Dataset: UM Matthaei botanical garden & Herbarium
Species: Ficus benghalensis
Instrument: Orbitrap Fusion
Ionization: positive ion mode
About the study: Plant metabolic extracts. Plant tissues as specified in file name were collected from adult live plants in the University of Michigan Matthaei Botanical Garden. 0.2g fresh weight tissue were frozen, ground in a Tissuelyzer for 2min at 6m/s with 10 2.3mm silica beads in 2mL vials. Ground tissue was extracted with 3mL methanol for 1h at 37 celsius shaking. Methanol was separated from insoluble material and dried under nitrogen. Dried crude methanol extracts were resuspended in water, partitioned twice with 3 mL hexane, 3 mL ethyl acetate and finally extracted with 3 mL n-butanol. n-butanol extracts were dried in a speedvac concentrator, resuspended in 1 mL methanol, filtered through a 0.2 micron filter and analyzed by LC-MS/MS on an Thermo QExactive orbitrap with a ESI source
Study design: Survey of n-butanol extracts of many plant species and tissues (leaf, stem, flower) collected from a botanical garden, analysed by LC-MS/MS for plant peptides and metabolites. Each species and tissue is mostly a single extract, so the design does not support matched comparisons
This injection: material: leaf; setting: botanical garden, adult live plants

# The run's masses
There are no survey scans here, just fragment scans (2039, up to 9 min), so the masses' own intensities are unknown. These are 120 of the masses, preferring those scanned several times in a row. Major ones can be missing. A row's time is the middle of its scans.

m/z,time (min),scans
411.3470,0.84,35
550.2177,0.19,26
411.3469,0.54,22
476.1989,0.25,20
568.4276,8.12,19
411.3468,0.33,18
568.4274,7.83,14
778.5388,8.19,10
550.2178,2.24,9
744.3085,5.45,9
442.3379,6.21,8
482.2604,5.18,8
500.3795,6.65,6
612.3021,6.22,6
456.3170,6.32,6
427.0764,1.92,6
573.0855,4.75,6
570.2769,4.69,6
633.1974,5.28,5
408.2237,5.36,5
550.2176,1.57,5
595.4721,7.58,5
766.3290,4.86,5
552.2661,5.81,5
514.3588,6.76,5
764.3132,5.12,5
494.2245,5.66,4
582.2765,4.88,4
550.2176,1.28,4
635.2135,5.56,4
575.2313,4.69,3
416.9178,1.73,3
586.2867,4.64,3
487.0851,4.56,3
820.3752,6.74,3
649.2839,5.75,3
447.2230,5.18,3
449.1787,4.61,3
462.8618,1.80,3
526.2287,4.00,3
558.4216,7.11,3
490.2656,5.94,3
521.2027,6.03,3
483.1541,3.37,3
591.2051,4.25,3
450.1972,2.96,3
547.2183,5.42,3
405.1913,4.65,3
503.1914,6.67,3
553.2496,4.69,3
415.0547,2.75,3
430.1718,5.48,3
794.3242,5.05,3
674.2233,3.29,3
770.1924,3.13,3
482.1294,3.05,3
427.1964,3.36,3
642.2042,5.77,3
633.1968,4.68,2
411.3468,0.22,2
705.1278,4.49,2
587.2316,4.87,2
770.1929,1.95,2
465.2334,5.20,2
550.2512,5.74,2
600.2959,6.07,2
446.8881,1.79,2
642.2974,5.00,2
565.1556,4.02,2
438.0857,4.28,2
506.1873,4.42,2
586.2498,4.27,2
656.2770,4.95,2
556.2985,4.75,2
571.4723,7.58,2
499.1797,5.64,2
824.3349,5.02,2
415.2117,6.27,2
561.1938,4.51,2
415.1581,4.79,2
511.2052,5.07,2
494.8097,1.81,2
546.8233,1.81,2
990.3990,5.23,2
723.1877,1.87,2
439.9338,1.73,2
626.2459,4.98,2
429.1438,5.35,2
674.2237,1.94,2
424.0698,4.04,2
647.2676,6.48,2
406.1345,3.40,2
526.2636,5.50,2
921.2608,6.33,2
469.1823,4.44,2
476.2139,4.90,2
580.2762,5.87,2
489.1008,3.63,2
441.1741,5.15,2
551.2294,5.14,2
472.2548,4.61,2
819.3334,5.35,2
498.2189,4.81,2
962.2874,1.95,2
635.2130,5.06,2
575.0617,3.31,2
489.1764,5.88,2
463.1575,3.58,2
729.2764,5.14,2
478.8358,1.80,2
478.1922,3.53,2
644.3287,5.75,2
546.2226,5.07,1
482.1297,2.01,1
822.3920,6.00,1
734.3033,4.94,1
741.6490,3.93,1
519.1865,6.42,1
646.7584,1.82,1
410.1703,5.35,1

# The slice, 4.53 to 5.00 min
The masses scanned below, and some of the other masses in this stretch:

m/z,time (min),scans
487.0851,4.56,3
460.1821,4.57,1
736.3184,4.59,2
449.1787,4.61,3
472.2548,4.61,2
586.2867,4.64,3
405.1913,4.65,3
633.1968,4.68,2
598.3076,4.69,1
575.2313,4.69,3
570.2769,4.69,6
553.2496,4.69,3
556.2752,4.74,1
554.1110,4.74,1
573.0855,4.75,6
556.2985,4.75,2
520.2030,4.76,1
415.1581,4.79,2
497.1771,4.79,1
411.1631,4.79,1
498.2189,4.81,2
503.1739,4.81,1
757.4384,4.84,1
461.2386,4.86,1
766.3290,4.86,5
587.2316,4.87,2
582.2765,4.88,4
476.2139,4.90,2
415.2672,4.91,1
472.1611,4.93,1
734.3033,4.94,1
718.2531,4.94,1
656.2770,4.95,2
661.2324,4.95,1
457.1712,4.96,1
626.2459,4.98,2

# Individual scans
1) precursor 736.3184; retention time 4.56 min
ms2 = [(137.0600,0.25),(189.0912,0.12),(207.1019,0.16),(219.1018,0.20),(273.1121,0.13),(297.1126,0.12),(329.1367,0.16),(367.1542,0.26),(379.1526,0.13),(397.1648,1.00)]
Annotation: Ion C36H50NO15+, likely [M+NH4]+ of C36H46O15; structure open.
Annotated peaks:
- 137.0600 C8H9O2+
- 189.0912 C12H13O2+
- 207.1019 C12H15O3+
- 219.1018 C13H15O3+
- 273.1121 C16H17O4+
- 297.1126 C18H17O4+
- 367.1542 C22H23O5+
- 397.1648 C23H25O6+

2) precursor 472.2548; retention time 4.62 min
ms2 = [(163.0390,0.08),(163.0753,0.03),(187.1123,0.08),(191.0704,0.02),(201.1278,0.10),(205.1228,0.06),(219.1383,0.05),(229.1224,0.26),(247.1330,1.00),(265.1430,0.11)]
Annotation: Ion C23H38NO9+, likely [M+NH4]+ of C23H34O9; structure open. Class: Prenol lipids.
Annotated peaks:
- 163.0390 C9H7O3+
- 187.1123 C13H15O+
- 201.1278 C14H17O+
- 205.1228 C13H17O2+
- 219.1383 C14H19O2+
- 229.1224 C15H17O2+
- 247.1330 C15H19O3+
- 265.1430 C15H21O4+

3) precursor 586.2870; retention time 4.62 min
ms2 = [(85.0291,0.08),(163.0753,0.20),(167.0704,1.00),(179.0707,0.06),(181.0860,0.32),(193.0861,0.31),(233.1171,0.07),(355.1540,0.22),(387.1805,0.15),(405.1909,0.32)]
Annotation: Ion C28H44NO12+, likely [M+NH4]+ of C28H40O12; structure open. Class: Lignan glycosides.
Candidates for C28H40O12 [M+NH4]+, with the chance of each:
- COc1cc(CC(CO)C(COC2OC(C)C(O)C(O)C2O)Cc2cc(OC)c(O)c(OC)c2)cc(OC)c1O: 0.45
- not listed: 0.55
Annotated peaks:
- 85.0291 C4H5O2+
- 163.0753 C10H11O2+
- 167.0704 C9H11O3+
- 179.0707 C10H11O3+
- 181.0860 C10H13O3+
- 193.0861 C11H13O3+
- 233.1171 C14H17O3+
- 405.1909 C22H29O7+ loss of C6H15NO5

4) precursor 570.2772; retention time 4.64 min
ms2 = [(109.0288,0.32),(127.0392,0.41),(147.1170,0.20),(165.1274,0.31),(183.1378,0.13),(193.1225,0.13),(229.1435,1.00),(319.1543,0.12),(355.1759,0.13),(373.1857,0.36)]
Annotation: Ion C24H44NO14+, likely [M+NH4]+ of C24H40O14; structure open.
Annotated peaks:
- 109.0288 C6H5O2+
- 127.0392 C6H7O3+
- 147.1170 C11H15+
- 165.1274 C11H17O+
- 183.1378 C11H19O2+
- 193.1225 C12H17O2+
- 229.1435 C12H21O4+
- 373.1857 C18H29O8+ loss of C6H15NO6

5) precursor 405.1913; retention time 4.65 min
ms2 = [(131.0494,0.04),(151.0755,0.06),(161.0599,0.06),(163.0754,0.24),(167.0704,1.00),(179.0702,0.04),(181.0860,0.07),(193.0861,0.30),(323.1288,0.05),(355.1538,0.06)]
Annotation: Composition C22H29O7+; not identified further.
Annotated peaks:
- 151.0755 C9H11O2+
- 161.0599 C10H9O2+
- 163.0754 C10H11O2+
- 167.0704 C9H11O3+
- 179.0702 C10H11O3+
- 181.0860 C10H13O3+
- 193.0861 C11H13O3+
- 323.1288 C20H19O4+
- 355.1538 C21H23O5+

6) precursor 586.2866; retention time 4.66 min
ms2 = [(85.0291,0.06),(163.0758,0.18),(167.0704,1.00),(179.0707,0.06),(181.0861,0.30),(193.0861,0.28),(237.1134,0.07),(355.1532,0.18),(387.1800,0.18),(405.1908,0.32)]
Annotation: Ion C28H44NO12+, likely [M+NH4]+ of C28H40O12; structure open. Class: Lignan glycosides.
Candidates for C28H40O12 [M+NH4]+, with the chance of each:
- COc1cc(CC(CO)C(COC2OC(C)C(O)C(O)C2O)Cc2cc(OC)c(O)c(OC)c2)cc(OC)c1O: 0.45
- not listed: 0.55
Annotated peaks:
- 85.0291 C4H5O2+
- 163.0758 C10H11O2+
- 167.0704 C9H11O3+
- 179.0707 C10H11O3+
- 181.0861 C10H13O3+
- 193.0861 C11H13O3+
- 237.1134 C13H17O4+
- 405.1908 C22H29O7+ loss of C6H15NO5

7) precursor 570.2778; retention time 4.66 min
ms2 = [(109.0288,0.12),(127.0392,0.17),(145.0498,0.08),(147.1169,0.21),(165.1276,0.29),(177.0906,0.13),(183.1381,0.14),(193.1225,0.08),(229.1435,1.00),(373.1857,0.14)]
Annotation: Ion C24H44NO14+, likely [M+NH4]+ of C24H40O14; structure open.
Annotated peaks:
- 109.0288 C6H5O2+
- 127.0392 C6H7O3+
- 145.0498 C6H9O4+
- 147.1169 C11H15+
- 165.1276 C11H17O+
- 177.0906 C11H13O2+
- 183.1381 C11H19O2+
- 193.1225 C12H17O2+
- 229.1435 C12H21O4+
- 373.1857 C18H29O8+ loss of C6H15NO6

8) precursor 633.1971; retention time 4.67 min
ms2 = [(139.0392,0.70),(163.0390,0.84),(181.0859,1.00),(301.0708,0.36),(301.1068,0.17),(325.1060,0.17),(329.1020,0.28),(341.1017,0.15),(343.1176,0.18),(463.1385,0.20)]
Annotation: Ion C34H33O12+, likely [M+H]+ of C34H32O12; structure open.
Annotated peaks:
- 139.0392 C7H7O3+
- 163.0390 C9H7O3+
- 181.0859 C10H13O3+
- 301.0708 C16H13O6+
- 301.1068 C17H17O5+
- 329.1020 C18H17O6+
- 341.1017 C19H17O6+
- 343.1176 C19H19O6+
- 463.1385 C26H23O8+ loss of C8H10O4

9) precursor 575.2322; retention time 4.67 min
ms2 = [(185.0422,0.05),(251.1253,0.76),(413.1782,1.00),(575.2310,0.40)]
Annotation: Comes out with scan 4, and the two masses fit one molecule, C24H40O14, as [M+NH4]+ there and [M+Na]+ here. The ion is then C24H40NaO14+.
Annotated peaks:
- 185.0422 C6H10NaO5+
- 251.1253 C12H20NaO4+
- 413.1782 C18H30NaO9+ loss of C6H10O5
- 575.2310 precursor

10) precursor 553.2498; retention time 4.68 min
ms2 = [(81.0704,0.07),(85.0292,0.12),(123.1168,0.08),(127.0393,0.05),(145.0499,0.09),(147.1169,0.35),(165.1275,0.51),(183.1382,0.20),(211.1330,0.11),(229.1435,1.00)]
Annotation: Comes out with scan 4, and the two masses fit one molecule, C24H40O14, as [M+NH4]+ there and [M+H]+ here. So this ion is probably C24H41O14+.
Annotated peaks:
- 81.0704 C6H9+
- 85.0292 C4H5O2+
- 123.1168 C9H15+
- 127.0393 C6H7O3+
- 145.0499 C6H9O4+
- 147.1169 C11H15+
- 165.1275 C11H17O+
- 183.1382 C11H19O2+
- 211.1330 C12H19O3+
- 229.1435 C12H21O4+

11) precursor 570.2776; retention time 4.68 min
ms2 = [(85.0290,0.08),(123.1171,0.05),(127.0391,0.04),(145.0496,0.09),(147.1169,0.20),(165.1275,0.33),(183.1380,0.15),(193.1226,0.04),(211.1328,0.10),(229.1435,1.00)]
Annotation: Ion formula probably C24H44NO14+.
Annotated peaks:
- 85.0290 C4H5O2+
- 123.1171 C9H15+
- 145.0496 C6H9O4+
- 147.1169 C11H15+
- 165.1275 C11H17O+
- 183.1380 C11H19O2+
- 193.1226 C12H17O2+
- 211.1328 C12H19O3+
- 229.1435 C12H21O4+

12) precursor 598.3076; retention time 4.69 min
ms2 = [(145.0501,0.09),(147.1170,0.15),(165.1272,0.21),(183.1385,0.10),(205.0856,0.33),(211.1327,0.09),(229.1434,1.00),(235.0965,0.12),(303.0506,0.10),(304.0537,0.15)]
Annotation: Ion formula probably C26H48NO14+.
Candidates for C26H44O14 [M+NH4]+, with the chance of each:
- CCCCCC=CCC(CC(=O)O)C(=O)OC1C(OC2C(CO)OC(OC)C(O)C2O)OC(CO)C(OC)C1O: 0.13
- not listed: 0.87
Annotated peaks:
- 145.0501 C6H9O4+
- 147.1170 C11H15+
- 165.1272 C11H17O+
- 183.1385 C11H19O2+
- 205.0856 C12H13O3+
- 211.1327 C12H19O3+
- 229.1434 C12H21O4+
- 235.0965 C13H15O4+
- 303.0506 C15H11O7+

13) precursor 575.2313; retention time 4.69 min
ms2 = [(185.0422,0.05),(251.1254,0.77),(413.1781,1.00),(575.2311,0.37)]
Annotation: Elutes with scan 4, and the two masses fit one molecule, C24H40O14, as [M+NH4]+ there and [M+Na]+ here. That would make the ion C24H40NaO14+.
Annotated peaks:
- 185.0422 C6H10NaO5+
- 251.1254 C12H20NaO4+
- 413.1781 C18H30NaO9+ loss of C6H10O5
- 575.2311 precursor

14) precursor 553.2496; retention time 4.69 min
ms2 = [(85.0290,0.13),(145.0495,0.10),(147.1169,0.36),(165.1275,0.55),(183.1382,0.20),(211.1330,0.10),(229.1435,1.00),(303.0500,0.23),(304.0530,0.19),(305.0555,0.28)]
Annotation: Comes out with scan 4, and together they fit one molecule, C24H40O14, as [M+NH4]+ there and [M+H]+ here. The ion is then C24H41O14+.
Annotated peaks:
- 85.0290 C4H5O2+
- 145.0495 C6H9O4+
- 147.1169 C11H15+
- 165.1275 C11H17O+
- 183.1382 C11H19O2+
- 211.1330 C12H19O3+
- 229.1435 C12H21O4+
- 303.0500 C15H11O7+

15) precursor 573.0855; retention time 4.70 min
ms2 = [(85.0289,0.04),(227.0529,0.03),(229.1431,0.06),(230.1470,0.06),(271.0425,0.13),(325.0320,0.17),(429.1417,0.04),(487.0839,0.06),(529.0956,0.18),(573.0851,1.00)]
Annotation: Tentatively Quercetin 3-O-malonylglucoside, O=C(O)CC(=O)OCC1OC(Oc2c(-c3ccc(O)c(O)c3)oc3cc(O)cc(O)c3c2=O)C(O)C(O)C1O or a related isomer (C24H22O15, [M+Na]+). Class: Flavonoids.
Annotated peaks:
- 85.0289 C4H5O2+
- 227.0529 C8H12NaO6+
- 271.0425 C9H12NaO8+
- 325.0320 C15H10NaO7+
- 487.0839 C21H20NaO12+ loss of C3H2O3
- 529.0956 C23H22NaO13+ loss of CO2
- 573.0851 precursor

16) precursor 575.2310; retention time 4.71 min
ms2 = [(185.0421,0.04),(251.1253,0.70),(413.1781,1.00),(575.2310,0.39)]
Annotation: Comes out with scan 4, and together they fit one molecule, C24H40O14, as [M+NH4]+ there and [M+Na]+ here. So this ion is probably C24H40NaO14+.
Annotated peaks:
- 185.0421 C6H10NaO5+
- 251.1253 C12H20NaO4+
- 413.1781 C18H30NaO9+ loss of C6H10O5
- 575.2310 precursor

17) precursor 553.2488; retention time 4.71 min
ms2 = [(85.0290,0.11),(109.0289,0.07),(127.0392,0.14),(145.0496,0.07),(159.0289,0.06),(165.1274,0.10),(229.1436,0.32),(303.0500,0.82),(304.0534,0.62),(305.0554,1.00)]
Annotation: Appears at about the same time as scan 4, and the two masses fit one molecule, C24H40O14, as [M+NH4]+ there and [M+H]+ here. So this ion is probably C24H41O14+.

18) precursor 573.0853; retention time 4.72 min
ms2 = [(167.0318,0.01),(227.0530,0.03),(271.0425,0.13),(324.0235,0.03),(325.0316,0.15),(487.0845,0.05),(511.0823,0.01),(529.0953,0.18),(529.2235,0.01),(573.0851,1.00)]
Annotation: Formula C24H22O15, ion [M+Na]+. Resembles Quercetin 3-O-malonylglucoside (O=C(O)CC(=O)OCC1OC(Oc2c(-c3ccc(O)c(O)c3)oc3cc(O)cc(O)c3c2=O)C(O)C(O)C1O) but not peak for peak; possibly an isomer. Class: Phenylpropanoids and polyketides > Flavonoids.
Annotated peaks:
- 167.0318 C6H8NaO4+
- 227.0530 C8H12NaO6+
- 271.0425 C9H12NaO8+
- 325.0316 C15H10NaO7+
- 487.0845 C21H20NaO12+ loss of C3H2O3
- 529.0953 C23H22NaO13+ loss of CO2
- 573.0851 precursor

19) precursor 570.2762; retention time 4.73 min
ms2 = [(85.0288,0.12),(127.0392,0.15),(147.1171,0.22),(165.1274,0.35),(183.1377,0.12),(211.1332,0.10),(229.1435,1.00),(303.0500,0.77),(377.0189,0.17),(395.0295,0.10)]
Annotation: Ion C24H44NO14+, likely [M+NH4]+ of C24H40O14; structure open.
Annotated peaks:
- 85.0288 C4H5O2+
- 127.0392 C6H7O3+
- 147.1171 C11H15+
- 165.1274 C11H17O+
- 183.1377 C11H19O2+
- 211.1332 C12H19O3+
- 229.1435 C12H21O4+
- 303.0500 C15H11O7+

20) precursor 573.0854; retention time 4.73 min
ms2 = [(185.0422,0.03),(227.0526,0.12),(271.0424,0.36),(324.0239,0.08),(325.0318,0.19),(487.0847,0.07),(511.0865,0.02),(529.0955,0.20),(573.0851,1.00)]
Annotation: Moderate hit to Quercetin 3-O-malonylglucoside, O=C(O)CC(=O)OCC1OC(Oc2c(-c3ccc(O)c(O)c3)oc3cc(O)cc(O)c3c2=O)C(O)C(O)C1O; C24H22O15 as [M+Na]+. The formula is firmer than the structure. Belongs to Flavonoids.
Annotated peaks:
- 185.0422 C6H10NaO5+
- 227.0526 C8H12NaO6+
- 271.0424 C9H12NaO8+
- 324.0239 C15H9NaO7+•
- 325.0318 C15H10NaO7+
- 487.0847 C21H20NaO12+ loss of C3H2O3
- 529.0955 C23H22NaO13+ loss of CO2
- 573.0851 precursor

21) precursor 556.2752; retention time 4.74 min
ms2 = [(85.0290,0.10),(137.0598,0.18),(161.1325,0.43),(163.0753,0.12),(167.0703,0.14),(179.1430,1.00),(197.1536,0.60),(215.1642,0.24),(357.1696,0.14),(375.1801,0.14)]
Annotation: Ion formula probably C27H42NO11+.
Annotated peaks:
- 85.0290 C4H5O2+
- 137.0598 C8H9O2+
- 161.1325 C12H17+
- 163.0753 C10H11O2+
- 167.0703 C9H11O3+
- 179.1430 C12H19O+
- 197.1536 C12H21O2+
- 215.1642 C12H23O3+
- 375.1801 C21H27O6+ loss of C6H15NO5

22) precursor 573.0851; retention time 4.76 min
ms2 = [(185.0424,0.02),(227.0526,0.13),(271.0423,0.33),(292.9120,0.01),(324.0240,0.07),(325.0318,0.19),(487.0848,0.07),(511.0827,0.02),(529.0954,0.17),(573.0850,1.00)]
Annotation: Level 3: C24H22O15 | [M+Na]+ | Quercetin 3-O-malonylglucoside or isomer | O=C(O)CC(=O)OCC1OC(Oc2c(-c3ccc(O)c(O)c3)oc3cc(O)cc(O)c3c2=O)C(O)C(O)C1O. Compound class: Phenylpropanoids and polyketides / Flavonoids.
Annotated peaks:
- 185.0424 C6H10NaO5+
- 227.0526 C8H12NaO6+
- 271.0423 C9H12NaO8+
- 324.0240 C15H9NaO7+•
- 325.0318 C15H10NaO7+
- 487.0848 C21H20NaO12+ loss of C3H2O3
- 529.0954 C23H22NaO13+ loss of CO2
- 573.0850 precursor

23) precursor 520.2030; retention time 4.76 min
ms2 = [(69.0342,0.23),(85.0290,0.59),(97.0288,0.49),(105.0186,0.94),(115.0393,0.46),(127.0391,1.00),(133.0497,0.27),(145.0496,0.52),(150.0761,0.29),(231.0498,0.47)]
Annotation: Composition C22H34NO13+; not identified further. Class: Organooxygen compounds.
Annotated peaks:
- 69.0342 C4H5O+
- 85.0290 C4H5O2+
- 97.0288 C5H5O2+
- 105.0186 C3H5O4+
- 115.0393 C5H7O3+
- 127.0391 C6H7O3+
- 133.0497 C5H9O4+
- 145.0496 C6H9O4+
- 150.0761 C5H12NO4+
- 231.0498 C9H11O7+

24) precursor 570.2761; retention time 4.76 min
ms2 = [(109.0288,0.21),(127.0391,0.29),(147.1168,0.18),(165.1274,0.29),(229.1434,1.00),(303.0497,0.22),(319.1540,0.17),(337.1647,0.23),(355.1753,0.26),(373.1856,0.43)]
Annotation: Ion C24H44NO14+, likely [M+NH4]+ of C24H40O14; structure open.
Annotated peaks:
- 109.0288 C6H5O2+
- 127.0391 C6H7O3+
- 147.1168 C11H15+
- 165.1274 C11H17O+
- 229.1434 C12H21O4+
- 303.0497 C15H11O7+
- 373.1856 C18H29O8+ loss of C6H15NO6

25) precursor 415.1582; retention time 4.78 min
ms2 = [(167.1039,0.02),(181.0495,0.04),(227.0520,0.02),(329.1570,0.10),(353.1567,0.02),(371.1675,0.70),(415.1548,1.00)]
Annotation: Precursor loses CO2 to 371.1675, C3H2O3 to 329.1570. Ranked ion formulas (unconfirmed): C17H28NaO10+, score 0.33. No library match.

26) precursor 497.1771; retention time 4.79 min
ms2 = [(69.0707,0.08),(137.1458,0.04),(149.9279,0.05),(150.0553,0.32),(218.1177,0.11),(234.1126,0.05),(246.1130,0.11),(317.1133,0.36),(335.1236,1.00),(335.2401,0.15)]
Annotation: Ion C22H29N2O11+, likely [M+H]+ of C22H28N2O11; structure open.
Annotated peaks:
- 69.0707 C5H9+
- 150.0553 C8H8NO2+
- 218.1177 C13H16NO2+
- 234.1126 C13H16NO3+
- 246.1130 C14H16NO3+
- 317.1133 C16H17N2O5+ loss of C6H12O6
- 335.1236 C16H19N2O6+ loss of C6H10O5

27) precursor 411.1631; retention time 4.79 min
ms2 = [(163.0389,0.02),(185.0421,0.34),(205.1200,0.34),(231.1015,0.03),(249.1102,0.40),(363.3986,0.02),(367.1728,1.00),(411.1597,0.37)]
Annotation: Ion formula probably C18H28NaO9+.
Annotated peaks:
- 185.0421 C6H10NaO5+
- 205.1200 C11H18NaO2+
- 249.1102 C12H18NaO4+ loss of C6H10O5
- 367.1728 C17H28NaO7+ loss of CO2
- 411.1597 precursor

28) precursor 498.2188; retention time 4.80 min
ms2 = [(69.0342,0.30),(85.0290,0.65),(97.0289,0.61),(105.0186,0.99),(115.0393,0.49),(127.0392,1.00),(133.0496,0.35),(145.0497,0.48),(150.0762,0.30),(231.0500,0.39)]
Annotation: Composition C20H36NO13+; not identified further.
Annotated peaks:
- 69.0342 C4H5O+
- 85.0290 C4H5O2+
- 97.0289 C5H5O2+
- 105.0186 C3H5O4+
- 115.0393 C5H7O3+
- 127.0392 C6H7O3+
- 133.0496 C5H9O4+
- 145.0497 C6H9O4+
- 150.0762 C5H12NO4+
- 231.0500 C9H11O7+

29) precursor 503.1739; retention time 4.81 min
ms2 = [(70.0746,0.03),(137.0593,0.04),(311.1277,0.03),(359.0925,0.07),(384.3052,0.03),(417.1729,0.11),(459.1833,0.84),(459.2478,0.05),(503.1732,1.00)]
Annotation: Ion C20H32NaO13+, likely [M+Na]+ of C20H32O13; structure open. This ion alone may not settle the call.
Annotated peaks:
- 137.0593 C8H9O2+
- 311.1277 C19H19O4+
- 417.1729 C17H30NaO10+ loss of C3H2O3
- 459.1833 C19H32NaO11+ loss of CO2
- 503.1732 precursor

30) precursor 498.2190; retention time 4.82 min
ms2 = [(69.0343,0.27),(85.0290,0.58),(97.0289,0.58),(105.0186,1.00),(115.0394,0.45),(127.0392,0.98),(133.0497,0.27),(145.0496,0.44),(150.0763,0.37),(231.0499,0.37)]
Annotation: Elutes with scan 29, and the two masses fit one molecule, C20H32O13, as [M+Na]+ there and [M+NH4]+ here. So this ion is probably C20H36NO13+.
Annotated peaks:
- 69.0343 C4H5O+
- 85.0290 C4H5O2+
- 97.0289 C5H5O2+
- 105.0186 C3H5O4+
- 115.0394 C5H7O3+
- 127.0392 C6H7O3+
- 133.0497 C5H9O4+
- 145.0496 C6H9O4+
- 150.0763 C5H12NO4+
- 231.0499 C9H11O7+

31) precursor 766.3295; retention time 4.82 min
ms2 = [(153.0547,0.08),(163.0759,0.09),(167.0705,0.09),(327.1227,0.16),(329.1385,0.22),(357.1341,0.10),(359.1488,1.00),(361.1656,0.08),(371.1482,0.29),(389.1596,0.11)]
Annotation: Ion C37H52NO16+, likely [M+NH4]+ of C37H48O16; structure open. Class: 2-arylbenzofuran flavonoids.
Annotated peaks:
- 153.0547 C8H9O3+
- 163.0759 C10H11O2+
- 167.0705 C9H11O3+
- 327.1227 C19H19O5+
- 329.1385 C19H21O5+
- 357.1341 C20H21O6+
- 359.1488 C20H23O6+
- 361.1656 C20H25O6+
- 389.1596 C21H25O7+

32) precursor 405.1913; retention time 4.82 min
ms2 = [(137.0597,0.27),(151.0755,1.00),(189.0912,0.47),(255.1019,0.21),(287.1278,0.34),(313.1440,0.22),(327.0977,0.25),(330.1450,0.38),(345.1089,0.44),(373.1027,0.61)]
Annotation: Ion C22H29O7+, likely [M+H]+ of C22H28O7; structure open.
Annotated peaks:
- 137.0597 C8H9O2+
- 151.0755 C9H11O2+
- 189.0912 C12H13O2+
- 255.1019 C16H15O3+ loss of C6H14O4
- 287.1278 C17H19O4+ loss of C5H10O3
- 313.1440 C19H21O4+ loss of C3H8O3

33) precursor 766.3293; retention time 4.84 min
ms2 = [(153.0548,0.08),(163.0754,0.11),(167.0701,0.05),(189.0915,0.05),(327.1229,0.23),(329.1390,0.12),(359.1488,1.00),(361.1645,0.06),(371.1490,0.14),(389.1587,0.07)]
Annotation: Ion C37H52NO16+, likely [M+NH4]+ of C37H48O16; structure open. Class: 2-arylbenzofuran flavonoids.
Annotated peaks:
- 153.0548 C8H9O3+
- 163.0754 C10H11O2+
- 167.0701 C9H11O3+
- 189.0915 C12H13O2+
- 327.1229 C19H19O5+
- 329.1390 C19H21O5+
- 359.1488 C20H23O6+
- 361.1645 C20H25O6+
- 371.1490 C21H23O6+

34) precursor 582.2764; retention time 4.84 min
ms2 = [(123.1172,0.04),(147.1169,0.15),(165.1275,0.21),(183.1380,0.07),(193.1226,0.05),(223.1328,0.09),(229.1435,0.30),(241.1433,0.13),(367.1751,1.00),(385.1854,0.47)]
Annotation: Ion C25H44NO14+, likely [M+NH4]+ of C25H40O14; structure open.
Annotated peaks:
- 147.1169 C11H15+
- 165.1275 C11H17O+
- 183.1380 C11H19O2+
- 193.1226 C12H17O2+
- 223.1328 C13H19O3+
- 229.1435 C12H21O4+
- 241.1433 C13H21O4+
- 385.1854 C19H29O8+ loss of C6H15NO6

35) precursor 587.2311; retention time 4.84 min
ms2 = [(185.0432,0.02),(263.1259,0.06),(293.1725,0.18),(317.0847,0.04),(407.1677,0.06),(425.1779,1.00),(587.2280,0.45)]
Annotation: Elutes with scan 34, and together they fit one molecule, C25H40O14, as [M+NH4]+ there and [M+Na]+ here. That would make the ion C25H40NaO14+.
Annotated peaks:
- 263.1259 C13H20NaO4+
- 293.1725 C15H26NaO4+
- 407.1677 C19H28NaO8+ loss of C6H12O6
- 425.1779 C19H30NaO9+ loss of C6H10O5
- 587.2280 precursor

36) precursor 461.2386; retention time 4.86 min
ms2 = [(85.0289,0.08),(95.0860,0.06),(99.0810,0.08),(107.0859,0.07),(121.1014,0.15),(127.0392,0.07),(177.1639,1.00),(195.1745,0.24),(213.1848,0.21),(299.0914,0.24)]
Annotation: Ion C22H37O10+, likely [M+H]+ of C22H36O10; structure open.
Annotated peaks:
- 85.0289 C4H5O2+
- 95.0860 C7H11+
- 99.0810 C6H11O+
- 107.0859 C8H11+
- 121.1014 C9H13+
- 127.0392 C6H7O3+
- 177.1639 C13H21+
- 195.1745 C13H23O+
- 213.1848 C13H25O2+

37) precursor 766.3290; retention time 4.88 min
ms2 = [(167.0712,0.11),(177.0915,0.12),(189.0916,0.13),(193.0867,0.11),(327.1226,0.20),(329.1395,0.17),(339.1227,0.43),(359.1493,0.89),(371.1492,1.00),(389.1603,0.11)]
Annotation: Ion C37H52NO16+, likely [M+NH4]+ of C37H48O16; structure open. Class: 2-arylbenzofuran flavonoids.
Annotated peaks:
- 167.0712 C9H11O3+
- 177.0915 C11H13O2+
- 189.0916 C12H13O2+
- 193.0867 C11H13O3+
- 327.1226 C19H19O5+
- 329.1395 C19H21O5+
- 339.1227 C20H19O5+
- 359.1493 C20H23O6+
- 371.1492 C21H23O6+
- 389.1603 C21H25O7+

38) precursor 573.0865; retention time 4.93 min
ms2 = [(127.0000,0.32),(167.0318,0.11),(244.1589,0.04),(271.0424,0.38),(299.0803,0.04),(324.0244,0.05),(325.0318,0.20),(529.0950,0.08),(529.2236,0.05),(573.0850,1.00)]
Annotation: Quercetin 3-O-malonylglucoside, O=C(O)CC(=O)OCC1OC(Oc2c(-c3ccc(O)c(O)c3)oc3cc(O)cc(O)c3c2=O)C(O)C(O)C1O or a close isomer (C24H22O15, [M+Na]+). Class: Flavonoids.
Candidates for C24H22O15 [M+Na]+, with the chance of each:
- Quercetin 3-O-malonylglucoside, O=C(O)CC(=O)OCC1OC(Oc2c(-c3ccc(O)c(O)c3)oc3cc(O)cc(O)c3c2=O)C(O)C(O)C1O: 0.36
- O=C(O)CC(=O)OC1C(O)C(CO)OC(Oc2c(-c3ccc(O)c(O)c3)oc3cc(O)cc(O)c3c2=O)C1O: 0.07
- not listed: 0.57
Annotated peaks:
- 127.0000 C3H4NaO4+
- 167.0318 C6H8NaO4+
- 271.0424 C9H12NaO8+
- 324.0244 C15H9NaO7+•
- 325.0318 C15H10NaO7+
- 529.0950 C23H22NaO13+ loss of CO2
- 573.0850 precursor

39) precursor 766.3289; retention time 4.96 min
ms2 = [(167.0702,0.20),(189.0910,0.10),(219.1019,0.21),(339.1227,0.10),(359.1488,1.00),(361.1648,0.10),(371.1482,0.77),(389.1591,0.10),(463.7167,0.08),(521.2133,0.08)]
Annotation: Ion C37H52NO16+, likely [M+NH4]+ of C37H48O16; structure open.
Annotated peaks:
- 167.0702 C9H11O3+
- 189.0910 C12H13O2+
- 219.1019 C13H15O3+
- 339.1227 C20H19O5+
- 359.1488 C20H23O6+
- 361.1648 C20H25O6+
- 389.1591 C21H25O7+

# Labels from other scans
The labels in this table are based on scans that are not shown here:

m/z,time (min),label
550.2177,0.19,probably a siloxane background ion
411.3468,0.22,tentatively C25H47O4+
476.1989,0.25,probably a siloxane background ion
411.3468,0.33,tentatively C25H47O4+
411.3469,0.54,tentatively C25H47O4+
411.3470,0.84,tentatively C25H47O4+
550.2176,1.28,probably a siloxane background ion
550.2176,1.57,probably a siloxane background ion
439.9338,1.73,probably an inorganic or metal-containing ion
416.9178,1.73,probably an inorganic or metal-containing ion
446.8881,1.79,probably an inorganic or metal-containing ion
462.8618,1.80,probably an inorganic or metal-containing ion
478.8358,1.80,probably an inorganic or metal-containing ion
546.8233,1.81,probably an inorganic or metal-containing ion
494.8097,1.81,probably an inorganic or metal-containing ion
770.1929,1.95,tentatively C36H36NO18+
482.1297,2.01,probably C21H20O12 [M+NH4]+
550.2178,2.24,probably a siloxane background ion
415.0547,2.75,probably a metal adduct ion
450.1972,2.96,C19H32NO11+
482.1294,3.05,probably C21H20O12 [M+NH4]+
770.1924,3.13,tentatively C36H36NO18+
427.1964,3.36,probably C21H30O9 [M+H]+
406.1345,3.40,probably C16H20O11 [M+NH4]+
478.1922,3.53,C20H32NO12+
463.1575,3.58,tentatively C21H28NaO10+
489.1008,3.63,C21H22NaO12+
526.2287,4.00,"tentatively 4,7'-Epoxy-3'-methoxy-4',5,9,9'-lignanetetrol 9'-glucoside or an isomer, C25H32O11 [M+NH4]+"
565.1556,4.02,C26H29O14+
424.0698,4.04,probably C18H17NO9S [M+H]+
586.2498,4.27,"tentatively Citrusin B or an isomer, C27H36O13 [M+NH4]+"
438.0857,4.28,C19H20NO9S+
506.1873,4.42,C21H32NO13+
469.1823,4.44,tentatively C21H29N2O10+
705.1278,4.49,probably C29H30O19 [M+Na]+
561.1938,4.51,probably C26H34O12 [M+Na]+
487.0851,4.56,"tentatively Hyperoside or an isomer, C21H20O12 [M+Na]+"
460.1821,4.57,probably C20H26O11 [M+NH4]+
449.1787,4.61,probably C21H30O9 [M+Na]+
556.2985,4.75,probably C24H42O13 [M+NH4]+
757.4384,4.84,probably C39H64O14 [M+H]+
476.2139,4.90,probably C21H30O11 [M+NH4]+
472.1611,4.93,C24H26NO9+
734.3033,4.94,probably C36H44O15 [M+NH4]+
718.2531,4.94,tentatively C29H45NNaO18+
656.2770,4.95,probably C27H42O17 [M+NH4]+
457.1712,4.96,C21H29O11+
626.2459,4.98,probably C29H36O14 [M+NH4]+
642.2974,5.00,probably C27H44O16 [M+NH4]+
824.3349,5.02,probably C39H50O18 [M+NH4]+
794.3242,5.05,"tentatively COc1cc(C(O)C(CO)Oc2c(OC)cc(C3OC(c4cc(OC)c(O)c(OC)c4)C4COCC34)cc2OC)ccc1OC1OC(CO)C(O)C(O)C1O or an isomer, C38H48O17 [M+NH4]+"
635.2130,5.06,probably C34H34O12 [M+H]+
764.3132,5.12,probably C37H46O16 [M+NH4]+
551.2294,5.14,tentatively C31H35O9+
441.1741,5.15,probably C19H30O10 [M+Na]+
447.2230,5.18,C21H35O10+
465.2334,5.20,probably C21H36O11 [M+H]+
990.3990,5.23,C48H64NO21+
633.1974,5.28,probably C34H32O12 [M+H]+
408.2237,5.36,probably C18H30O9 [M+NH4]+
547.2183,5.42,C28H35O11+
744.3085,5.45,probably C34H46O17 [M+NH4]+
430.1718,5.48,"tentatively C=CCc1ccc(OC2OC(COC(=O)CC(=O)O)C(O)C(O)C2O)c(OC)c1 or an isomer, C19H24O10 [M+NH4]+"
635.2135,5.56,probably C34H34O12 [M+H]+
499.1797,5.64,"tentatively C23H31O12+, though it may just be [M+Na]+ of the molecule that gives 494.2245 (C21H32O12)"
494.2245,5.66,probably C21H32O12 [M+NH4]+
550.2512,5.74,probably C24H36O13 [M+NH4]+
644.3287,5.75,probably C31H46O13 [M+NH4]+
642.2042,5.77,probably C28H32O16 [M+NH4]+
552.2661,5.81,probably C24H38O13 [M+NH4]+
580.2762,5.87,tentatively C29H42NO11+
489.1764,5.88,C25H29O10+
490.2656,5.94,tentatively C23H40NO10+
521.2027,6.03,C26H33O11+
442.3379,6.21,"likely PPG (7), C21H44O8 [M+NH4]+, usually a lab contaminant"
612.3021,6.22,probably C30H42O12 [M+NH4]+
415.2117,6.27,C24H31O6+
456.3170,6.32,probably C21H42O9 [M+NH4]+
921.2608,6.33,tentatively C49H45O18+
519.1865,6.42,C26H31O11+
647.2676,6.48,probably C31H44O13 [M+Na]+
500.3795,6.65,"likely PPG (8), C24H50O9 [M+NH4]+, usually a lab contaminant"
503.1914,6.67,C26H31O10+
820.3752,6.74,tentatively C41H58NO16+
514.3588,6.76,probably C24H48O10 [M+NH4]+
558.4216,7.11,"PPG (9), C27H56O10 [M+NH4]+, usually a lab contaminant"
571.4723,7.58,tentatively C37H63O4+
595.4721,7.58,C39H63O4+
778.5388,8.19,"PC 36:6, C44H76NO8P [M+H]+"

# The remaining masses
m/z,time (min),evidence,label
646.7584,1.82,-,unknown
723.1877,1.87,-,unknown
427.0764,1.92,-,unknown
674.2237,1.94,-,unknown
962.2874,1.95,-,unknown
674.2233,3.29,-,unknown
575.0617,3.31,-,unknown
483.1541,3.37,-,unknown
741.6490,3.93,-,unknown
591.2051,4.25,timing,probably [M+Na]+ of the molecule that gives 586.2498 (tentatively Citrusin B or an isomer)
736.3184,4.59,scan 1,probably C36H46O15 [M+NH4]+
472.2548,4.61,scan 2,probably C23H34O9 [M+NH4]+
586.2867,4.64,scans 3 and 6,probably C28H40O12 [M+NH4]+
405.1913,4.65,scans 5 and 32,probably C22H28O7 [M+H]+
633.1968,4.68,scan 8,probably C34H32O12 [M+H]+
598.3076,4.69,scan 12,tentatively C26H48NO14+
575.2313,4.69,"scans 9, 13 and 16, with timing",probably [M+Na]+ of the molecule that gives 553.2496 (C24H40O14)
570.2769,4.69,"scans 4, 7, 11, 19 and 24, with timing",probably [M+NH4]+ of the molecule that gives 553.2496 (C24H40O14)
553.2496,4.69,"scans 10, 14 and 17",probably C24H40O14 [M+H]+
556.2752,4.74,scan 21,tentatively C27H42NO11+
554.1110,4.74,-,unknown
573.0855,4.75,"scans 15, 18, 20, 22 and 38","Quercetin 3-O-malonylglucoside or an isomer, C24H22O15 [M+Na]+"
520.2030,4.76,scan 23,C22H34NO13+
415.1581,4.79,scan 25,unknown
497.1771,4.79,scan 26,probably C22H28N2O11 [M+H]+
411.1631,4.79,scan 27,tentatively C18H28NaO9+
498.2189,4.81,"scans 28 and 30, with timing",probably [M+NH4]+ of the molecule that gives 503.1739 (C20H32O13)
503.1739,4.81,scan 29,probably C20H32O13 [M+Na]+
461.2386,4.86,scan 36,probably C22H36O10 [M+H]+
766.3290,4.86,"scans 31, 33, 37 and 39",probably C37H48O16 [M+NH4]+
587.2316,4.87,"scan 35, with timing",probably [M+Na]+ of the molecule that gives 582.2765 (C25H40O14)
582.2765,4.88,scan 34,probably C25H40O14 [M+NH4]+
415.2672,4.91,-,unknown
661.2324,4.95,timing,probably [M+Na]+ of the molecule that gives 656.2770 (C27H42O17)
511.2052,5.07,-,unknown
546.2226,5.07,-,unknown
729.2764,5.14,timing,probably [M+H-H2O]+ of the molecule that gives 764.3132 (C37H46O16)
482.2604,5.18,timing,probably [M+NH4]+ of the molecule that gives 465.2334 (C21H36O11)
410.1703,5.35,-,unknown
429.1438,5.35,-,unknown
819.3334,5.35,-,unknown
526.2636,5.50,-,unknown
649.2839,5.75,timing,probably [M+Na]+ of the molecule that gives 644.3287 (C31H46O13)
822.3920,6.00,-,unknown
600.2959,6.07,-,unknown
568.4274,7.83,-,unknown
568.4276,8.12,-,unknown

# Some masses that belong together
- At 4.27 min, 2 masses probably come from one molecule, tentatively Citrusin B or an isomer (C27H36O13): 586.2498 [M+NH4]+ and 591.2051 [M+Na]+.
- At 4.69 min, 3 masses probably come from one molecule, C24H40O14: 553.2496 [M+H]+, 575.2313 [M+Na]+ and 570.2769 [M+NH4]+.
- At 4.81 min, 2 masses probably come from one molecule, C20H32O13: 503.1739 [M+Na]+ and 498.2189 [M+NH4]+.
- At 4.88 min, 2 masses probably come from one molecule, C25H40O14: 582.2765 [M+NH4]+ and 587.2316 [M+Na]+.
- At 4.95 min, 2 masses probably come from one molecule, C27H42O17: 656.2770 [M+NH4]+ and 661.2324 [M+Na]+.
- At 5.12 min, 2 masses probably come from one molecule, C37H46O16: 764.3132 [M+NH4]+ and 729.2764 [M+H-H2O]+.
- At 5.20 min, 2 masses probably come from one molecule, C21H36O11: 465.2334 [M+H]+ and 482.2604 [M+NH4]+.
- At 5.75 min, 2 masses probably come from one molecule, C31H46O13: 644.3287 [M+NH4]+ and 649.2839 [M+Na]+.